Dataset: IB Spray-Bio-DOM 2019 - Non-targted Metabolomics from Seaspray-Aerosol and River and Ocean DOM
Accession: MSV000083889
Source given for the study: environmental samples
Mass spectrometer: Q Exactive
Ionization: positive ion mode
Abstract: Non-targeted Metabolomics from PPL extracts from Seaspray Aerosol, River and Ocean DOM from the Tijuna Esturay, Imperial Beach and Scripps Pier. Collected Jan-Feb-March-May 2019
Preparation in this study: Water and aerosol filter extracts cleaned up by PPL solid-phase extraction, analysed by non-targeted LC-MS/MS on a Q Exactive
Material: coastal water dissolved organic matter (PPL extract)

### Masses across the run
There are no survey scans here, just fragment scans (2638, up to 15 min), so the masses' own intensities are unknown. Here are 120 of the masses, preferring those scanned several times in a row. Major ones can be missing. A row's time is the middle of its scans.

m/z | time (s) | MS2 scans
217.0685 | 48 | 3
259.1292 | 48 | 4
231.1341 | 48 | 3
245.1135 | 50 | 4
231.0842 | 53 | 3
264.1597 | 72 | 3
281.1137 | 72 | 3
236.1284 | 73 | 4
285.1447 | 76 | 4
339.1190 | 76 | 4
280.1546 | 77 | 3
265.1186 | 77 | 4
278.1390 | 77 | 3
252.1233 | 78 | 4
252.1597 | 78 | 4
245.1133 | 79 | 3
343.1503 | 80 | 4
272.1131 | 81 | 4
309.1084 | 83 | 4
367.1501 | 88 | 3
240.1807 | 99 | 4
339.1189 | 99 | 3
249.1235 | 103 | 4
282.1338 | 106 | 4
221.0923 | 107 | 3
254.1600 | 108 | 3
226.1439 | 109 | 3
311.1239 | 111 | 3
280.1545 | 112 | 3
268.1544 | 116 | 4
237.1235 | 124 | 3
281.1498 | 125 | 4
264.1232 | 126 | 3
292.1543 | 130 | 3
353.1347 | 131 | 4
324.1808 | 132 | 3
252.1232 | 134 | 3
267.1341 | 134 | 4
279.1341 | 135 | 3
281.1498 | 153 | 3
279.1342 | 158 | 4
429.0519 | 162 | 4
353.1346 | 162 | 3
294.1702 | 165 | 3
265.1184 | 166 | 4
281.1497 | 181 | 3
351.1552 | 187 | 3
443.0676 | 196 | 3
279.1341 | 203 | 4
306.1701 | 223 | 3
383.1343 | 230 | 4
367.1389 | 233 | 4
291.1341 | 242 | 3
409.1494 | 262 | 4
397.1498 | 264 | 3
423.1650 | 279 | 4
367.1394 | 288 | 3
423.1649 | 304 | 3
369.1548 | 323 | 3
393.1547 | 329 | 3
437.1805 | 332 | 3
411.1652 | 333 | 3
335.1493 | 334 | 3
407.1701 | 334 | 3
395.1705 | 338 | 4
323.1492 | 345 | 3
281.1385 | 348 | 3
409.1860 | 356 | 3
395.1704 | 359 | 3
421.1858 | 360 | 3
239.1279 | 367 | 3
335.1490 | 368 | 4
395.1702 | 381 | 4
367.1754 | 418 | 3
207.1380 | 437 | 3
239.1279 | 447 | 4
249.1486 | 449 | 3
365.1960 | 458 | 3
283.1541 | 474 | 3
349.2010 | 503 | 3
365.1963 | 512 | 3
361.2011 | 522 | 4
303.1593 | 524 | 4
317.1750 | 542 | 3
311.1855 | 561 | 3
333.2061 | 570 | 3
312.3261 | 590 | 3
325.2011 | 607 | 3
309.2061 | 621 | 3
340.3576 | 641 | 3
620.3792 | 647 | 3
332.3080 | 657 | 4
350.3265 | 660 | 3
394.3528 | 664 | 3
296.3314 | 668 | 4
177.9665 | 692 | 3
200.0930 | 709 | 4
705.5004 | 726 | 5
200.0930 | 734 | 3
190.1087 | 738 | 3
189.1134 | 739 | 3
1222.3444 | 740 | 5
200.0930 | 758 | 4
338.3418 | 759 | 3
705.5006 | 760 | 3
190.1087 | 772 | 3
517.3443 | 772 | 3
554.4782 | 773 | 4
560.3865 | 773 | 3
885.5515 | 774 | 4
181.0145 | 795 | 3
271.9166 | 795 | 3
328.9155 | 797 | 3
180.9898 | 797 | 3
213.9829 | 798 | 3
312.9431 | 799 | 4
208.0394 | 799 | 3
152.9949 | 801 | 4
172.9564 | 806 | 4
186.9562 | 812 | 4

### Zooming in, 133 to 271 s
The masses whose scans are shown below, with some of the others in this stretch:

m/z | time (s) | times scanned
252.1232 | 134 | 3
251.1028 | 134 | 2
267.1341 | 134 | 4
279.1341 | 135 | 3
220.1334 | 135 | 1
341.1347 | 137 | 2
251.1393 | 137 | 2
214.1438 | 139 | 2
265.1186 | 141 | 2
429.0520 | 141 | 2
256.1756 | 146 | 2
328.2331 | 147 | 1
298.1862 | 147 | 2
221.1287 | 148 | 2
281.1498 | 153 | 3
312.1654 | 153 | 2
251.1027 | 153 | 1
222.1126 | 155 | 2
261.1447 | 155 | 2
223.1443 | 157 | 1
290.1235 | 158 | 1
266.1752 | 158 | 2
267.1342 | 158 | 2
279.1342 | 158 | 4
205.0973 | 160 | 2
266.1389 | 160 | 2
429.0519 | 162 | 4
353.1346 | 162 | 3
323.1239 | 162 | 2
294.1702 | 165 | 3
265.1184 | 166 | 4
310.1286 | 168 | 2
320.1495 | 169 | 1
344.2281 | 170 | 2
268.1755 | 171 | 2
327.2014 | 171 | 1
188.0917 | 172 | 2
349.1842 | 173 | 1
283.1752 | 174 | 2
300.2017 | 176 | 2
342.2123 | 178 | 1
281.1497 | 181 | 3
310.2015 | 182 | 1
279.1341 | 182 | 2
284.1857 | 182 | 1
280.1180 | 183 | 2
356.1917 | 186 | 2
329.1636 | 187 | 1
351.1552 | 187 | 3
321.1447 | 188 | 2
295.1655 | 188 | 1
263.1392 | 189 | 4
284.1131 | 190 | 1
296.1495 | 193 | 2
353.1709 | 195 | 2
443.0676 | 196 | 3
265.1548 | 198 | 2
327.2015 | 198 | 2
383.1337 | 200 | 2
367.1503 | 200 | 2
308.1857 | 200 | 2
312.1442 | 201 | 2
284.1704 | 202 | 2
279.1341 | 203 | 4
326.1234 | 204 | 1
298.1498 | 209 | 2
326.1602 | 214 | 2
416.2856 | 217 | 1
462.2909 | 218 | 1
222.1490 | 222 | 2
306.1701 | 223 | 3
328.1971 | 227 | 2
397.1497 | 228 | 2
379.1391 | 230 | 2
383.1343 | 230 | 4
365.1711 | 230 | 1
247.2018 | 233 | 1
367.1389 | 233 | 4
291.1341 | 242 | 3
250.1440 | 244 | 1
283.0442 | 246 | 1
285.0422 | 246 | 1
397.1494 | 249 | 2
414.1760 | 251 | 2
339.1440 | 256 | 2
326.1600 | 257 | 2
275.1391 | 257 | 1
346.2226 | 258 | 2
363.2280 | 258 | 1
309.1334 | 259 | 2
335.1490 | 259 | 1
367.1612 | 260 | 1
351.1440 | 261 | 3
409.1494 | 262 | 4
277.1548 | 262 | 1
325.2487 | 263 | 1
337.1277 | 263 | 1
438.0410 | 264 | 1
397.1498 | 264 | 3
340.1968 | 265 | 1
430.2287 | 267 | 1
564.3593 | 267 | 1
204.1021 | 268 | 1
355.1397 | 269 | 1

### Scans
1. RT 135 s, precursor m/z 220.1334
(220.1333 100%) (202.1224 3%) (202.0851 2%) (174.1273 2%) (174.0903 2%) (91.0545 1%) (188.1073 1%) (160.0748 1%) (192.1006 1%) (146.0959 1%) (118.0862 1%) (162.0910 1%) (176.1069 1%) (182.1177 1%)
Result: Composition C13H18NO2+; not identified further. Confidence 0.99.
Assigned peaks:
91.0545 = C7H7+
118.0862 = C5H12NO2+
146.0959 = C10H12N+ (C3H6O2 lost)
160.0748 = C10H10NO+ (C3H8O lost)
162.0910 = C10H12NO+ (C3H6O lost)
174.1273 = C12H16N+ (CH2O2 lost)
176.1069 = C11H14NO+ (C2H4O lost)
182.1177 = C10H16NO2+ (C3H2 lost)
188.1073 = C12H14NO+ (CH4O lost)
202.1224 = C13H16NO+ (H2O lost)
220.1333 = C13H18NO2+ (precursor)

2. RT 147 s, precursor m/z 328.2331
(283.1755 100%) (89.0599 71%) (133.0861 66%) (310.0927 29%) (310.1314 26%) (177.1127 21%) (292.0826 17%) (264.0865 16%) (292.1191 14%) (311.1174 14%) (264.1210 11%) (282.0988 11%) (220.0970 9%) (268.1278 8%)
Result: C14H34NO7+; most likely C14H30O7 as [M+NH4]+. No structure assigned. Confidence 0.95. Class: Organooxygen compounds.
Assigned peaks:
89.0599 = C4H9O2+
133.0861 = C6H13O3+
177.1127 = C8H17O4+
283.1755 = C12H27O7+ (C2H7N lost)

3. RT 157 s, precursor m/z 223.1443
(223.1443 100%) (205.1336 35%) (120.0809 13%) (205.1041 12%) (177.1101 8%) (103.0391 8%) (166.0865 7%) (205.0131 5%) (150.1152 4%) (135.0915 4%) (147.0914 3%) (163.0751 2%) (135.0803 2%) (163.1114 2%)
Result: Composition C12H19N2O2+; not identified further. Confidence 0.91.
Assigned peaks:
120.0809 = C8H10N+
135.0803 = C9H11O+ (C3H8N2O lost)
135.0915 = C8H11N2+ (C4H8O2 lost)
147.0914 = C9H11N2+ (C3H8O2 lost)
150.1152 = C9H14N2+•
163.0751 = C10H11O2+ (C2H8N2 lost)
163.1114 = C11H15O+ (CH4N2O lost)
166.0865 = C9H12NO2+ (C3H7N lost)
205.1336 = C12H17N2O+ (H2O lost)
223.1443 = C12H19N2O2+ (precursor)

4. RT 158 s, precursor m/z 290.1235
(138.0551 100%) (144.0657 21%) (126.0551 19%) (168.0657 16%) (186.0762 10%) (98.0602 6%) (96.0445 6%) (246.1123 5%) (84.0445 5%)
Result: Composition C12H20NO7+; not identified further. Confidence 1.00. Class: Organooxygen compounds.
Assigned peaks:
84.0445 = C4H6NO+
96.0445 = C5H6NO+
98.0602 = C5H8NO+
126.0551 = C6H8NO2+
138.0551 = C7H8NO2+
144.0657 = C6H10NO3+
168.0657 = C8H10NO3+
186.0762 = C8H12NO4+

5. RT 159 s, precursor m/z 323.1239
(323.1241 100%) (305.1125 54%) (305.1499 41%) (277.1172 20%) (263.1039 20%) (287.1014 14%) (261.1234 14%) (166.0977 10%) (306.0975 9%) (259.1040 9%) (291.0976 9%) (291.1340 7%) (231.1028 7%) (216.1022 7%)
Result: Composition C15H19N2O6+; not identified further.

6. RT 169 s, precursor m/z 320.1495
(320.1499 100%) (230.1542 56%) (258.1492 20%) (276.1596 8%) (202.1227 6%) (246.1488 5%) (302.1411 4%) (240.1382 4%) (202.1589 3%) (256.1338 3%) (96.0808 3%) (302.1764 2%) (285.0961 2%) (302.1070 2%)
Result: C17H22NO5+; most likely C17H21NO5 as [M+H]+. No structure assigned. Confidence 0.88.
Assigned peaks:
96.0808 = C6H10N+
202.1227 = C13H16NO+
202.1589 = C14H20N+
230.1542 = C15H20NO+ (C2H2O4 lost)
240.1382 = C16H18NO+ (CH4O4 lost)
246.1488 = C15H20NO2+ (C2H2O3 lost)
256.1338 = C16H18NO2+ (CH2O2 + H2O lost)
258.1492 = C16H20NO2+ (CH2O3 lost)
276.1596 = C16H22NO3+ (CO2 lost)
320.1499 = C17H22NO5+ (precursor)

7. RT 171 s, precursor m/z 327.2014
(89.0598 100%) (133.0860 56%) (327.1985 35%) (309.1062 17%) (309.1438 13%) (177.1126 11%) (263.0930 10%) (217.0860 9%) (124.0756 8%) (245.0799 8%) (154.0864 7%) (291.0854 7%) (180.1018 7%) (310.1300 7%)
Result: Tentatively heptaethylene glycol, OCCOCCOCCOCCOCCOCCOCCO or a related isomer (C14H30O8, [M+H]+). Confidence 0.68.
Structure candidates for C14H30O8 [M+H]+, most likely first:
heptaethylene glycol, OCCOCCOCCOCCOCCOCCOCCO, p=0.14
none of these, p=0.86
Assigned peaks:
89.0598 = C4H9O2+
133.0860 = C6H13O3+
177.1126 = C8H17O4+
327.1985 = C14H31O8+ (precursor)

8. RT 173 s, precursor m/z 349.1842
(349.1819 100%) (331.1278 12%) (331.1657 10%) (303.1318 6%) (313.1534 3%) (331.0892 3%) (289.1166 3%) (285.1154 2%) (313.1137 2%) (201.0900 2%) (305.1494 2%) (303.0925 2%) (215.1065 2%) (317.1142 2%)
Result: Appears at about the same time as scan 7, and the two masses fit one molecule, C14H30O8, as [M+H]+ there and [M+Na]+ here. So this ion is probably C14H30NaO8+.

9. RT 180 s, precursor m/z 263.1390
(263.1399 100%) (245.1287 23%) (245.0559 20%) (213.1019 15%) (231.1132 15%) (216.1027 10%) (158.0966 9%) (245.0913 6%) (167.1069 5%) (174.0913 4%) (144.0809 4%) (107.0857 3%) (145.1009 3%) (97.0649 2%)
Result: Composition C14H19N2O3+; not identified further. Confidence 0.99.
Assigned peaks:
97.0649 = C6H9O+
107.0857 = C8H11+
144.0809 = C10H10N+
145.1009 = C11H13+
158.0966 = C11H12N+
167.1069 = C10H15O2+ (C4H4N2O lost)
174.0913 = C11H12NO+ (C3H7NO2 lost)
213.1019 = C13H13N2O+
216.1027 = C13H14NO2+ (CH5NO lost)
231.1132 = C13H15N2O2+ (CH4O lost)
245.1287 = C14H17N2O2+ (H2O lost)
263.1399 = C14H19N2O3+ (precursor)

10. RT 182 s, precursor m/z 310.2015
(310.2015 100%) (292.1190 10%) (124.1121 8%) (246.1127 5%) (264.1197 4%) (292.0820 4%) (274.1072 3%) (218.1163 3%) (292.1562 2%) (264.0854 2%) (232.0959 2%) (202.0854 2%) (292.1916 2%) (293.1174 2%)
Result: Mass differences fit H2O to 292.1916. By mass alone: 124.1121 C8H14N+.

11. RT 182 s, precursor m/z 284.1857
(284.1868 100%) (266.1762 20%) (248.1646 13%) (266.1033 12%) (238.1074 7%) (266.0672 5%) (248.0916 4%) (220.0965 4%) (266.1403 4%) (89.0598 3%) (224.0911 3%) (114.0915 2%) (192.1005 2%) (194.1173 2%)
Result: Composition C15H26NO4+; not identified further. Confidence 0.90.
Assigned peaks:
114.0915 = C6H12NO+
194.1173 = C11H16NO2+ (C4H10O2 lost)
248.1646 = C15H22NO2+ (2 H2O lost)
266.1762 = C15H24NO3+ (H2O lost)
284.1868 = C15H26NO4+ (precursor)

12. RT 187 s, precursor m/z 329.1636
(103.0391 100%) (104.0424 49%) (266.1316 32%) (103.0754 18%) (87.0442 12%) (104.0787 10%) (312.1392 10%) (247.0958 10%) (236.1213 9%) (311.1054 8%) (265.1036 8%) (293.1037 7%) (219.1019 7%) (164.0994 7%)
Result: Reads as magnesium adduct ion (MgC15H29O4S+). Confidence 0.52.

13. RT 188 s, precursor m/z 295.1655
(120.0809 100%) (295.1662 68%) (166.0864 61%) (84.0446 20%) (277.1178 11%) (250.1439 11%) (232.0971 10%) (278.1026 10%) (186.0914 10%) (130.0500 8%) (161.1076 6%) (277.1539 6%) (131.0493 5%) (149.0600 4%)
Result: Composition C15H23N2O4+; not identified further. Confidence 0.99. Class: Carboxylic acids and derivatives.
Assigned peaks:
84.0446 = C4H6NO+
120.0809 = C8H10N+
130.0500 = C5H8NO3+
131.0493 = C9H7O+
149.0600 = C9H9O2+
161.1076 = C10H13N2+
166.0864 = C9H12NO2+
186.0914 = C12H12NO+
232.0971 = C13H14NO3+
250.1439 = C14H20NO3+ (CH3NO lost)
277.1539 = C15H21N2O3+ (H2O lost)
295.1662 = C15H23N2O4+ (precursor)

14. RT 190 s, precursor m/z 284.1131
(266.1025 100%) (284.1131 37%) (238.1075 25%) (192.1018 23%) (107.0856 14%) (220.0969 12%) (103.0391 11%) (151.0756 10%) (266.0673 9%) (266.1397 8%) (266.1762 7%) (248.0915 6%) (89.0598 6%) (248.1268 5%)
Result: C13H18NO6+; most likely C13H17NO6 as [M+H]+. No structure assigned. Confidence 0.94.
Assigned peaks:
89.0598 = C4H9O2+
103.0391 = C4H7O3+
107.0856 = C8H11+
151.0756 = C9H11O2+
192.1018 = C11H14NO2+ (C2H4O4 lost)
220.0969 = C12H14NO3+ (CH2O2 + H2O lost)
238.1075 = C12H16NO4+ (CH2O2 lost)
248.0915 = C13H14NO4+ (2 H2O lost)
266.1025 = C13H16NO5+ (H2O lost)
284.1131 = C13H18NO6+ (precursor)

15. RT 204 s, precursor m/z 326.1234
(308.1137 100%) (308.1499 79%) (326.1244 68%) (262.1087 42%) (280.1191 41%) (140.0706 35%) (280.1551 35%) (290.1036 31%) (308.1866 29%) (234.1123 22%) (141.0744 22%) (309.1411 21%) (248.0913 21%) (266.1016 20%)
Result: Composition C15H20NO7+; not identified further. Confidence 1.00.
Assigned peaks:
140.0706 = C7H10NO2+
234.1123 = C13H16NO3+ (C2H4O4 lost)
248.0913 = C13H14NO4+ (C2H6O3 lost)
266.1016 = C13H16NO5+ (C2H4O2 lost)
280.1191 = C14H18NO5+ (CH2O2 lost)
308.1137 = C15H18NO6+ (H2O lost)
326.1244 = C15H20NO7+ (precursor)

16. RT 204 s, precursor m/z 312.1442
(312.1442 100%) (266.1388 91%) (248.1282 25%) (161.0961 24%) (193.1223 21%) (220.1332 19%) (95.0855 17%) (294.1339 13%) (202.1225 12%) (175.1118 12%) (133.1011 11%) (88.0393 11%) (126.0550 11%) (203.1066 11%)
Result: [M+H]+ of 3-Pyrrolidineacetic acid, 2-carboxy-4-[(1Z,3E,5R)-5-carboxy-1-methyl-1,3-hexadien-1-yl]-, (2S,3S,4S)- (C15H21NO6); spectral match. CC(=CC=CC(C)C(=O)O)C1CNC(C(=O)O)C1CC(=O)O. Compound class: Organic acids and derivatives > Carboxylic acids and derivatives.
Assigned peaks:
88.0393 = C3H6NO2+
95.0855 = C7H11+
126.0550 = C6H8NO2+
133.1011 = C10H13+
161.0961 = C11H13O+
175.1118 = C12H15O+
193.1223 = C12H17O2+
202.1225 = C13H16NO+
203.1066 = C13H15O2+
220.1332 = C13H18NO2+ (C2H4O4 lost)
248.1282 = C14H18NO3+ (CH2O2 + H2O lost)
266.1388 = C14H20NO4+ (CH2O2 lost)
294.1339 = C15H20NO5+ (H2O lost)
312.1442 = C15H22NO6+ (precursor)

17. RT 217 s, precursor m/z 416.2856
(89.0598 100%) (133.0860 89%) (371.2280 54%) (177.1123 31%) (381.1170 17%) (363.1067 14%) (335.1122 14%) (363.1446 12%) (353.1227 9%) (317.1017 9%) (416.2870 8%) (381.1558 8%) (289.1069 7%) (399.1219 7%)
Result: C18H42NO9+; most likely C18H38O9 as [M+NH4]+. No structure assigned. Confidence 0.95. Class: Organooxygen compounds.
Assigned peaks:
89.0598 = C4H9O2+
133.0860 = C6H13O3+
177.1123 = C8H17O4+
371.2280 = C16H35O9+ (C2H7N lost)
416.2870 = C18H42NO9+ (precursor)

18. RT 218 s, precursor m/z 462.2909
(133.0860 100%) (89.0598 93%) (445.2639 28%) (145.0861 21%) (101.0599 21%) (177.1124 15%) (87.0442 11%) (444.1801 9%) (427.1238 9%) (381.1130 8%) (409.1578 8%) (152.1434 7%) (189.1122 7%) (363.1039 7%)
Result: C19H44NO11+; most likely C19H40O11 as [M+NH4]+. No structure assigned. Confidence 0.97.
Assigned peaks:
87.0442 = C4H7O2+
89.0598 = C4H9O2+
101.0599 = C5H9O2+
133.0860 = C6H13O3+
145.0861 = C7H13O3+
152.1434 = C10H18N+
177.1124 = C8H17O4+
189.1122 = C9H17O4+
445.2639 = C19H41O11+ (NH3 lost)

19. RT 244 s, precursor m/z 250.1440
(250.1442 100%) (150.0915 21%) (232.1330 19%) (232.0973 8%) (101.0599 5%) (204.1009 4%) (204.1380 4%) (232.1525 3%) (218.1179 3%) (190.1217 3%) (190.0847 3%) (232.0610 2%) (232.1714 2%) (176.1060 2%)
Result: Composition C14H20NO3+; not identified further. A better scan would help confirm this. Confidence 0.98.
Assigned peaks:
101.0599 = C5H9O2+
150.0915 = C9H12NO+
204.1380 = C13H18NO+ (CH2O2 lost)
218.1179 = C13H16NO2+ (CH4O lost)
232.1330 = C14H18NO2+ (H2O lost)
250.1442 = C14H20NO3+ (precursor)

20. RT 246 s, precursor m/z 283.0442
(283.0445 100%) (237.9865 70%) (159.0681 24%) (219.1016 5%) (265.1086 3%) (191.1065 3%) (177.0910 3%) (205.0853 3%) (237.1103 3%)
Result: Ranked ion formulas (unconfirmed): C12H16BrN2O+ 0.70. If right, neutral C12H15BrN2O, [M+H]+. Mass differences fit C2H7N to 237.9865.

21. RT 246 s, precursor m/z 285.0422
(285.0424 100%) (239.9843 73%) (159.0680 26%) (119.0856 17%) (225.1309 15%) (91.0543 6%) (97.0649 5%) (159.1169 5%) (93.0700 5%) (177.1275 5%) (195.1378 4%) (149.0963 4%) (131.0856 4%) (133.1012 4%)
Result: Ranked ion formulas (unconfirmed): C15H10ClN2O2+ 0.12. Mass differences fit C2H7N to 239.9843. By mass alone: 149.0963 C10H13O+, 133.1012 C10H13+, 131.0856 C10H11+, 119.0856 C9H11+, 97.0649 C6H9O+, 93.0700 C7H9+, 91.0543 C7H7+.

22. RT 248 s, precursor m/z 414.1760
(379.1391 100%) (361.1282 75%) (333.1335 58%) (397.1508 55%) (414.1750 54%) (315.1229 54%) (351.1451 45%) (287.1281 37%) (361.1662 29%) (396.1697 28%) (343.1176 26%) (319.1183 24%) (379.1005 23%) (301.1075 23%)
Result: C19H28NO9+; most likely C19H24O9 as [M+NH4]+. No structure assigned. Confidence 0.95.
Assigned peaks:
287.1281 = C17H19O4+
301.1075 = C17H17O5+
315.1229 = C18H19O5+
319.1183 = C17H19O6+
333.1335 = C18H21O6+
343.1176 = C19H19O6+
361.1282 = C19H21O7+ (2 H2O + NH3 lost)
379.1391 = C19H23O8+ (H2O + NH3 lost)
414.1750 = C19H28NO9+ (precursor)

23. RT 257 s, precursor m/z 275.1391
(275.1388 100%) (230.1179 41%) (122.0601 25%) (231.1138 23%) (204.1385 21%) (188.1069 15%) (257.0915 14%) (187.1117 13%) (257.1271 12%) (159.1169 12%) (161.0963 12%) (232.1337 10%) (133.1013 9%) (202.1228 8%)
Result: Tentative composition C15H19N2O3+. Confidence 0.75.
Assigned peaks:
122.0601 = C7H8NO+
133.1013 = C10H13+
159.1169 = C12H15+
161.0963 = C11H13O+
187.1117 = C13H15O+ (C2H4N2O2 lost)
188.1069 = C12H14NO+ (C3H5NO2 lost)
202.1228 = C13H16NO+ (C2H3NO2 lost)
204.1385 = C13H18NO+ (C2HNO2 lost)
230.1179 = C14H16NO2+ (CH3NO lost)
231.1138 = C13H15N2O2+ (C2H4O lost)
232.1337 = C14H18NO2+ (HNCO lost)
275.1388 = C15H19N2O3+ (precursor)

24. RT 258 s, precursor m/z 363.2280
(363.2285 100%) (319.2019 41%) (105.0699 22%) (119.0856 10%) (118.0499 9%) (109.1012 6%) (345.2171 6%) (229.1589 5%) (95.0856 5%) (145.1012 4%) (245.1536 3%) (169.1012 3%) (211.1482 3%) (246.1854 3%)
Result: Composition C20H31N2O4+; not identified further. Confidence 0.92.
Assigned peaks:
95.0856 = C7H11+
105.0699 = C8H9+
109.1012 = C8H13+
118.0499 = C4H8NO3+
119.0856 = C9H11+
145.1012 = C11H13+
169.1012 = C13H13+
211.1482 = C16H19+
229.1589 = C16H21O+
245.1536 = C16H21O2+
246.1854 = C16H24NO+
319.2019 = C18H27N2O3+ (C2H4O lost)
345.2171 = C20H29N2O3+ (H2O lost)
363.2285 = C20H31N2O4+ (precursor)

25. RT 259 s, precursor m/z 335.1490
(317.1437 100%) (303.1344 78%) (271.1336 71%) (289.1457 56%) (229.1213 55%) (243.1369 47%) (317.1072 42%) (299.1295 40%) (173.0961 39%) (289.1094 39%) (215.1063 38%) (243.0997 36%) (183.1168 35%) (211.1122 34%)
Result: Mass differences fit CH2O2 + H2O to 271.1336, C6H10O5 to 173.0961.

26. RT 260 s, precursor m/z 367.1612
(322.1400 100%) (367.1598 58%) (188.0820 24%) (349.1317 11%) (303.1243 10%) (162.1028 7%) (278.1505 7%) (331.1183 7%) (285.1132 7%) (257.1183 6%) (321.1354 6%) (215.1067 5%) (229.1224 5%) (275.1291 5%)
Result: Tentative composition C16H23N4O6+. A better scan would help confirm this. Confidence 0.74.
Assigned peaks:
162.1028 = C9H12N3+
188.0820 = C10H10N3O+
215.1067 = C14H15O2+
278.1505 = C14H20N3O3+ (C2H3NO3 lost)
322.1400 = C15H20N3O5+ (CH3NO lost)
367.1598 = C16H23N4O6+ (precursor)

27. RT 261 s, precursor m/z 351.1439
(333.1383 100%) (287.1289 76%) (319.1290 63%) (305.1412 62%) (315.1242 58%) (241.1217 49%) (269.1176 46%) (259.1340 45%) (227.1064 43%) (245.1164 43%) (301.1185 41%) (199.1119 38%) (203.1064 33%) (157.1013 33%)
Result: Mass differences fit CH2O2 + H2O to 287.1289. By mass alone: 157.1013 C12H13+.

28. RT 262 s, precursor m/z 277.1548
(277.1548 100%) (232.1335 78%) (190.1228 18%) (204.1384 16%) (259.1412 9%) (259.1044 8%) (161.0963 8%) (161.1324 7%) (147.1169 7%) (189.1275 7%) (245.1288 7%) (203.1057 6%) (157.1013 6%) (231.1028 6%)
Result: Composition C15H21N2O3+; not identified further. Confidence 0.98.
Assigned peaks:
147.1169 = C11H15+
157.1013 = C12H13+
161.0963 = C11H13O+
161.1324 = C12H17+
189.1275 = C13H17O+ (C2H4N2O2 lost)
190.1228 = C12H16NO+ (C3H5NO2 lost)
204.1384 = C13H18NO+ (C2H3NO2 lost)
232.1335 = C14H18NO2+ (CH3NO lost)
245.1288 = C14H17N2O2+ (CH4O lost)
277.1548 = C15H21N2O3+ (precursor)

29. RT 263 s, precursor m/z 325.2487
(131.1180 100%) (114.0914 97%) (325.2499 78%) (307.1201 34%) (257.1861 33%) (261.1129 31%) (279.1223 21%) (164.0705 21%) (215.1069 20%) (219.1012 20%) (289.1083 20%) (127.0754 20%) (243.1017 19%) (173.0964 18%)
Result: Tentative composition C18H33N2O3+. Confidence 0.80.
Assigned peaks:
114.0914 = C6H12NO+
127.0754 = C7H11O2+
131.1180 = C6H15N2O+
164.0705 = C9H10NO2+
173.0964 = C12H13O+
257.1861 = C13H25N2O3+ (C5H8 lost)
325.2499 = C18H33N2O3+ (precursor)

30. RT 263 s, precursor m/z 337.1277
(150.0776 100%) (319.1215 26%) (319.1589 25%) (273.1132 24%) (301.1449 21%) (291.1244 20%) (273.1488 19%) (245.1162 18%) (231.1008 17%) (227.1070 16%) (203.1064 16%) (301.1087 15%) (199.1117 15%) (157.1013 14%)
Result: Composition C17H21O7+; not identified further. A better scan would help confirm this.

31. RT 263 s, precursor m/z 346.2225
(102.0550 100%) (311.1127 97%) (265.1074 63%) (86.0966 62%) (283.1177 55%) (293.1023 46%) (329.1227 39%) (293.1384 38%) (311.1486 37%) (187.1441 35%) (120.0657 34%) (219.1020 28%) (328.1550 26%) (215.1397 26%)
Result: Composition C17H32NO6+; not identified further. A better scan would help confirm this.

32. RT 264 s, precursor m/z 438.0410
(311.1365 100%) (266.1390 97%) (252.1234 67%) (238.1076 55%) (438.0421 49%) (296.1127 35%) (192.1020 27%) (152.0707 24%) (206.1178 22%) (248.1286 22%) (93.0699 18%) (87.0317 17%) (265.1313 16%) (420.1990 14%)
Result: By mass alone: 152.0707 C8H10NO2+, 93.0699 C7H9+.

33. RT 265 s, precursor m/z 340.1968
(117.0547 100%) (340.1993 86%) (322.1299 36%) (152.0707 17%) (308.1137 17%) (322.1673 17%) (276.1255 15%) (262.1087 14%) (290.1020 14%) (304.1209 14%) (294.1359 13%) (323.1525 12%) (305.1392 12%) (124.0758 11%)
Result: By mass alone: 124.0758 C7H10NO+, 117.0547 C5H9O3+.

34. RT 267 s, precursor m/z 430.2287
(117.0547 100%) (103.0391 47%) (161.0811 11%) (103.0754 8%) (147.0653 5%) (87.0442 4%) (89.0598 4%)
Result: [M+NH4]+ of C17H32O11, probably COC(=O)COCCOCCOCCOCCOCCOCCOCC(=O)O. Confidence 0.74.
Structure candidates for C17H32O11 [M+NH4]+, most likely first:
COC(=O)COCCOCCOCCOCCOCCOCCOCC(=O)O, p=0.74
none of these, p=0.26
Assigned peaks:
87.0442 = C4H7O2+
89.0598 = C4H9O2+
103.0391 = C4H7O3+
103.0754 = C5H11O2+
117.0547 = C5H9O3+ from *CCOCC(=O)OC
147.0653 = C6H11O4+
161.0811 = C7H13O4+ from *CCOCCOCC(=O)OC

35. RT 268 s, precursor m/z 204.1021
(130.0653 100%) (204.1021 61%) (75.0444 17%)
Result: Composition C12H14NO2+; not identified further. Confidence 0.99.
Assigned peaks:
75.0444 = C3H7O2+
130.0653 = C9H8N+ (C3H6O2 lost)
204.1021 = C12H14NO2+ (precursor)

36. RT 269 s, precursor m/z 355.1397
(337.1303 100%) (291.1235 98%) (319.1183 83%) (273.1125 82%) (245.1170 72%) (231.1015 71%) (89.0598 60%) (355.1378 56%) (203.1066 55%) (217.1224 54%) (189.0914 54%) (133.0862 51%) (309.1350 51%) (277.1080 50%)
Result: C17H23O8+; most likely C17H22O8 as [M+H]+. No structure assigned. Confidence 0.94.
Assigned peaks:
89.0598 = C4H9O2+
133.0862 = C6H13O3+
189.0914 = C12H13O2+
203.1066 = C13H15O2+
217.1224 = C14H17O2+
231.1015 = C14H15O3+
245.1170 = C15H17O3+
273.1125 = C16H17O4+
277.1080 = C15H17O5+ (C2H6O3 lost)
291.1235 = C16H19O5+ (CH2O2 + H2O lost)
319.1183 = C17H19O6+ (2 H2O lost)
355.1378 = C17H23O8+ (precursor)

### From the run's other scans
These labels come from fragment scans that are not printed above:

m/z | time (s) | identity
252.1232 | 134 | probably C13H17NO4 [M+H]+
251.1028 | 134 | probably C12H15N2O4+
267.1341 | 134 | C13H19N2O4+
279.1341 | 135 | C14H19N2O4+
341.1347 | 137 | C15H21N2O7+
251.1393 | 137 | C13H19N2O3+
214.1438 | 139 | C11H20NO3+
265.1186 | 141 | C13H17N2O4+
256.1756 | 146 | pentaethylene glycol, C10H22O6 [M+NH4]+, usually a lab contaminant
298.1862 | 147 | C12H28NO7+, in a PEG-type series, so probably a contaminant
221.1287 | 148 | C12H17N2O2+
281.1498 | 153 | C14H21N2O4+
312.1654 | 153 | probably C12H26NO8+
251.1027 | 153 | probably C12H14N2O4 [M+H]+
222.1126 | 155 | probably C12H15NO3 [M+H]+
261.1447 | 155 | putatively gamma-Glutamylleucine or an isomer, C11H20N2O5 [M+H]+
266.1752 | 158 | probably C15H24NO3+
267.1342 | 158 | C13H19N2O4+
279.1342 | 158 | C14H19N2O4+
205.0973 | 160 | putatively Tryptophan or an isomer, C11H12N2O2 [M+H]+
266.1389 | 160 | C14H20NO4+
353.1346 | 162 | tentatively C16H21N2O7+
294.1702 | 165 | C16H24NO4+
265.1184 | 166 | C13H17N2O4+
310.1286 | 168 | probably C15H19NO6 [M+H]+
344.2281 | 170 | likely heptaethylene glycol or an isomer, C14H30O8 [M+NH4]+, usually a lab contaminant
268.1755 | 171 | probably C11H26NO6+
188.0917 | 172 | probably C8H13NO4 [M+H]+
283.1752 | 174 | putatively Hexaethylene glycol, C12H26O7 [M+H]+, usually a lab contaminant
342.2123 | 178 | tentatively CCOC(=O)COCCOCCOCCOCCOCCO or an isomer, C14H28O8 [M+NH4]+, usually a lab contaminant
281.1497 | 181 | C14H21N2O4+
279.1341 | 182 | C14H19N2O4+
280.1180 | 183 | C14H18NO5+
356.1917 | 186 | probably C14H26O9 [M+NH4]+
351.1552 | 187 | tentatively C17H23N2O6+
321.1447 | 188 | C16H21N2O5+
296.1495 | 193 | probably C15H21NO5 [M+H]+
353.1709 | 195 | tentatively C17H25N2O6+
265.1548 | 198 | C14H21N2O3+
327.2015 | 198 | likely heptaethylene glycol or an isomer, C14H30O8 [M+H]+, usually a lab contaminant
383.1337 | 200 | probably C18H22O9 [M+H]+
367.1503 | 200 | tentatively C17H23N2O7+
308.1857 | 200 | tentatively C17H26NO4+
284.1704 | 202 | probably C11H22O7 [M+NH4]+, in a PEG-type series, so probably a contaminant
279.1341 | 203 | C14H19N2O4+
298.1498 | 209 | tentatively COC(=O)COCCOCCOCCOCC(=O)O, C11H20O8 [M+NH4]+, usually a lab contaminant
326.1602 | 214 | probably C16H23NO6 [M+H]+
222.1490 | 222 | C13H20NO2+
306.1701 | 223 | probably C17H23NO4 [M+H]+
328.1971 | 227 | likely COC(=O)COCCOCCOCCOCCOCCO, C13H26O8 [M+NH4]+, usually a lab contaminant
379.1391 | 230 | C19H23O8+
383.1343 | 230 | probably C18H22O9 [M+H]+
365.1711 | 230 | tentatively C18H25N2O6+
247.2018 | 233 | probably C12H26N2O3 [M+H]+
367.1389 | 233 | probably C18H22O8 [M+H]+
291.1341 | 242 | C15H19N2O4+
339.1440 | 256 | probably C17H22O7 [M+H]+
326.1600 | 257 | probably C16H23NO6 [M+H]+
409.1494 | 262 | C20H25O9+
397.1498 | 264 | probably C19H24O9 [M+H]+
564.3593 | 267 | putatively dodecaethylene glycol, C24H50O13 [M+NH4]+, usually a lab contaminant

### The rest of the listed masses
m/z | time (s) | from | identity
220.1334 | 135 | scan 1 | C13H18NO2+
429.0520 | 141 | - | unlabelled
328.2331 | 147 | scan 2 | probably C14H30O7 [M+NH4]+, in a PEG-type series, so probably a contaminant
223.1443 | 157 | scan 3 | C12H19N2O2+
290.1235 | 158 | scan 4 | C12H20NO7+
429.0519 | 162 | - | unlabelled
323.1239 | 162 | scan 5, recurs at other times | probably C15H19N2O6+ (perhaps background, or a peak's tail)
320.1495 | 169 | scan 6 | probably C17H21NO5 [M+H]+
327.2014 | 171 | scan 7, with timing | probably [M+H]+ of the molecule that gives 344.2281 (likely heptaethylene glycol or an isomer), usually a lab contaminant
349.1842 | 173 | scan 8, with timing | probably [M+Na]+ of the molecule that gives 344.2281 (likely heptaethylene glycol or an isomer), usually a lab contaminant
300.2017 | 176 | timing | probably [M+NH4]+ of the molecule that gives 283.1752 (putatively Hexaethylene glycol), usually a lab contaminant
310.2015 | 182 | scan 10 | unlabelled
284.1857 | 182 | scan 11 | C15H26NO4+
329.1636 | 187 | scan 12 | probably a magnesium adduct ion
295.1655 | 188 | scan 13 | C15H23N2O4+
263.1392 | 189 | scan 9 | C14H19N2O3+
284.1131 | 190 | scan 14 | probably C13H17NO6 [M+H]+
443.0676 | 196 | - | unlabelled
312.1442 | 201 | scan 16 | putatively 3-Pyrrolidineacetic acid, 2-carboxy-4-[(1Z,3E,5R)-5-carboxy-1-methyl-1,3-hexadien-1-yl]-, (2S,3S,4S)-, C15H21NO6 [M+H]+
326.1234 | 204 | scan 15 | C15H20NO7+
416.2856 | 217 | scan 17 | probably C18H38O9 [M+NH4]+, in a PEG-type series, so probably a contaminant
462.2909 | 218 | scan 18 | probably C19H40O11 [M+NH4]+
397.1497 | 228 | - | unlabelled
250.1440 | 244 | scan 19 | probably C14H20NO3+
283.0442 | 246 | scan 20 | unlabelled
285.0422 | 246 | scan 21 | unlabelled
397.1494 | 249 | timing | probably [M+H]+ of the molecule that gives 414.1760 (C19H24O9)
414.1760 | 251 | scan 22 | probably C19H24O9 [M+NH4]+
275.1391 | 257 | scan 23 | tentatively C15H19N2O3+
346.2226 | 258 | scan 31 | probably C17H32NO6+
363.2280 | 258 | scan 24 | C20H31N2O4+
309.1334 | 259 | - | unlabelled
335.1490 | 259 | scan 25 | unlabelled
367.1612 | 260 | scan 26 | tentatively C16H23N4O6+
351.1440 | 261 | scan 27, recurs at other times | unlabelled (perhaps background, or a peak's tail)
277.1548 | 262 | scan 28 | C15H21N2O3+
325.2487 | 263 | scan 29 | tentatively C18H33N2O3+
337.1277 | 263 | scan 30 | probably C17H21O7+
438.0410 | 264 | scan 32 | unlabelled
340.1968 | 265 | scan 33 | unlabelled
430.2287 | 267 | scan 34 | likely COC(=O)COCCOCCOCCOCCOCCOCCOCC(=O)O, C17H32O11 [M+NH4]+, usually a lab contaminant
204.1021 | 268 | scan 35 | C12H14NO2+
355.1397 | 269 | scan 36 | probably C17H22O8 [M+H]+

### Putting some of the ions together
- At 170 s, 3 masses probably come from one molecule, likely heptaethylene glycol or an isomer (C14H30O8), usually a lab contaminant: 344.2281 [M+NH4]+, 327.2014 [M+H]+ and 349.1842 [M+Na]+.
- At 174 s, 2 masses probably come from one molecule, putatively Hexaethylene glycol (C12H26O7), usually a lab contaminant: 283.1752 [M+H]+ and 300.2017 [M+NH4]+.
- At 251 s, 2 masses probably come from one molecule, C19H24O9: 414.1760 [M+NH4]+ and 397.1494 [M+H]+.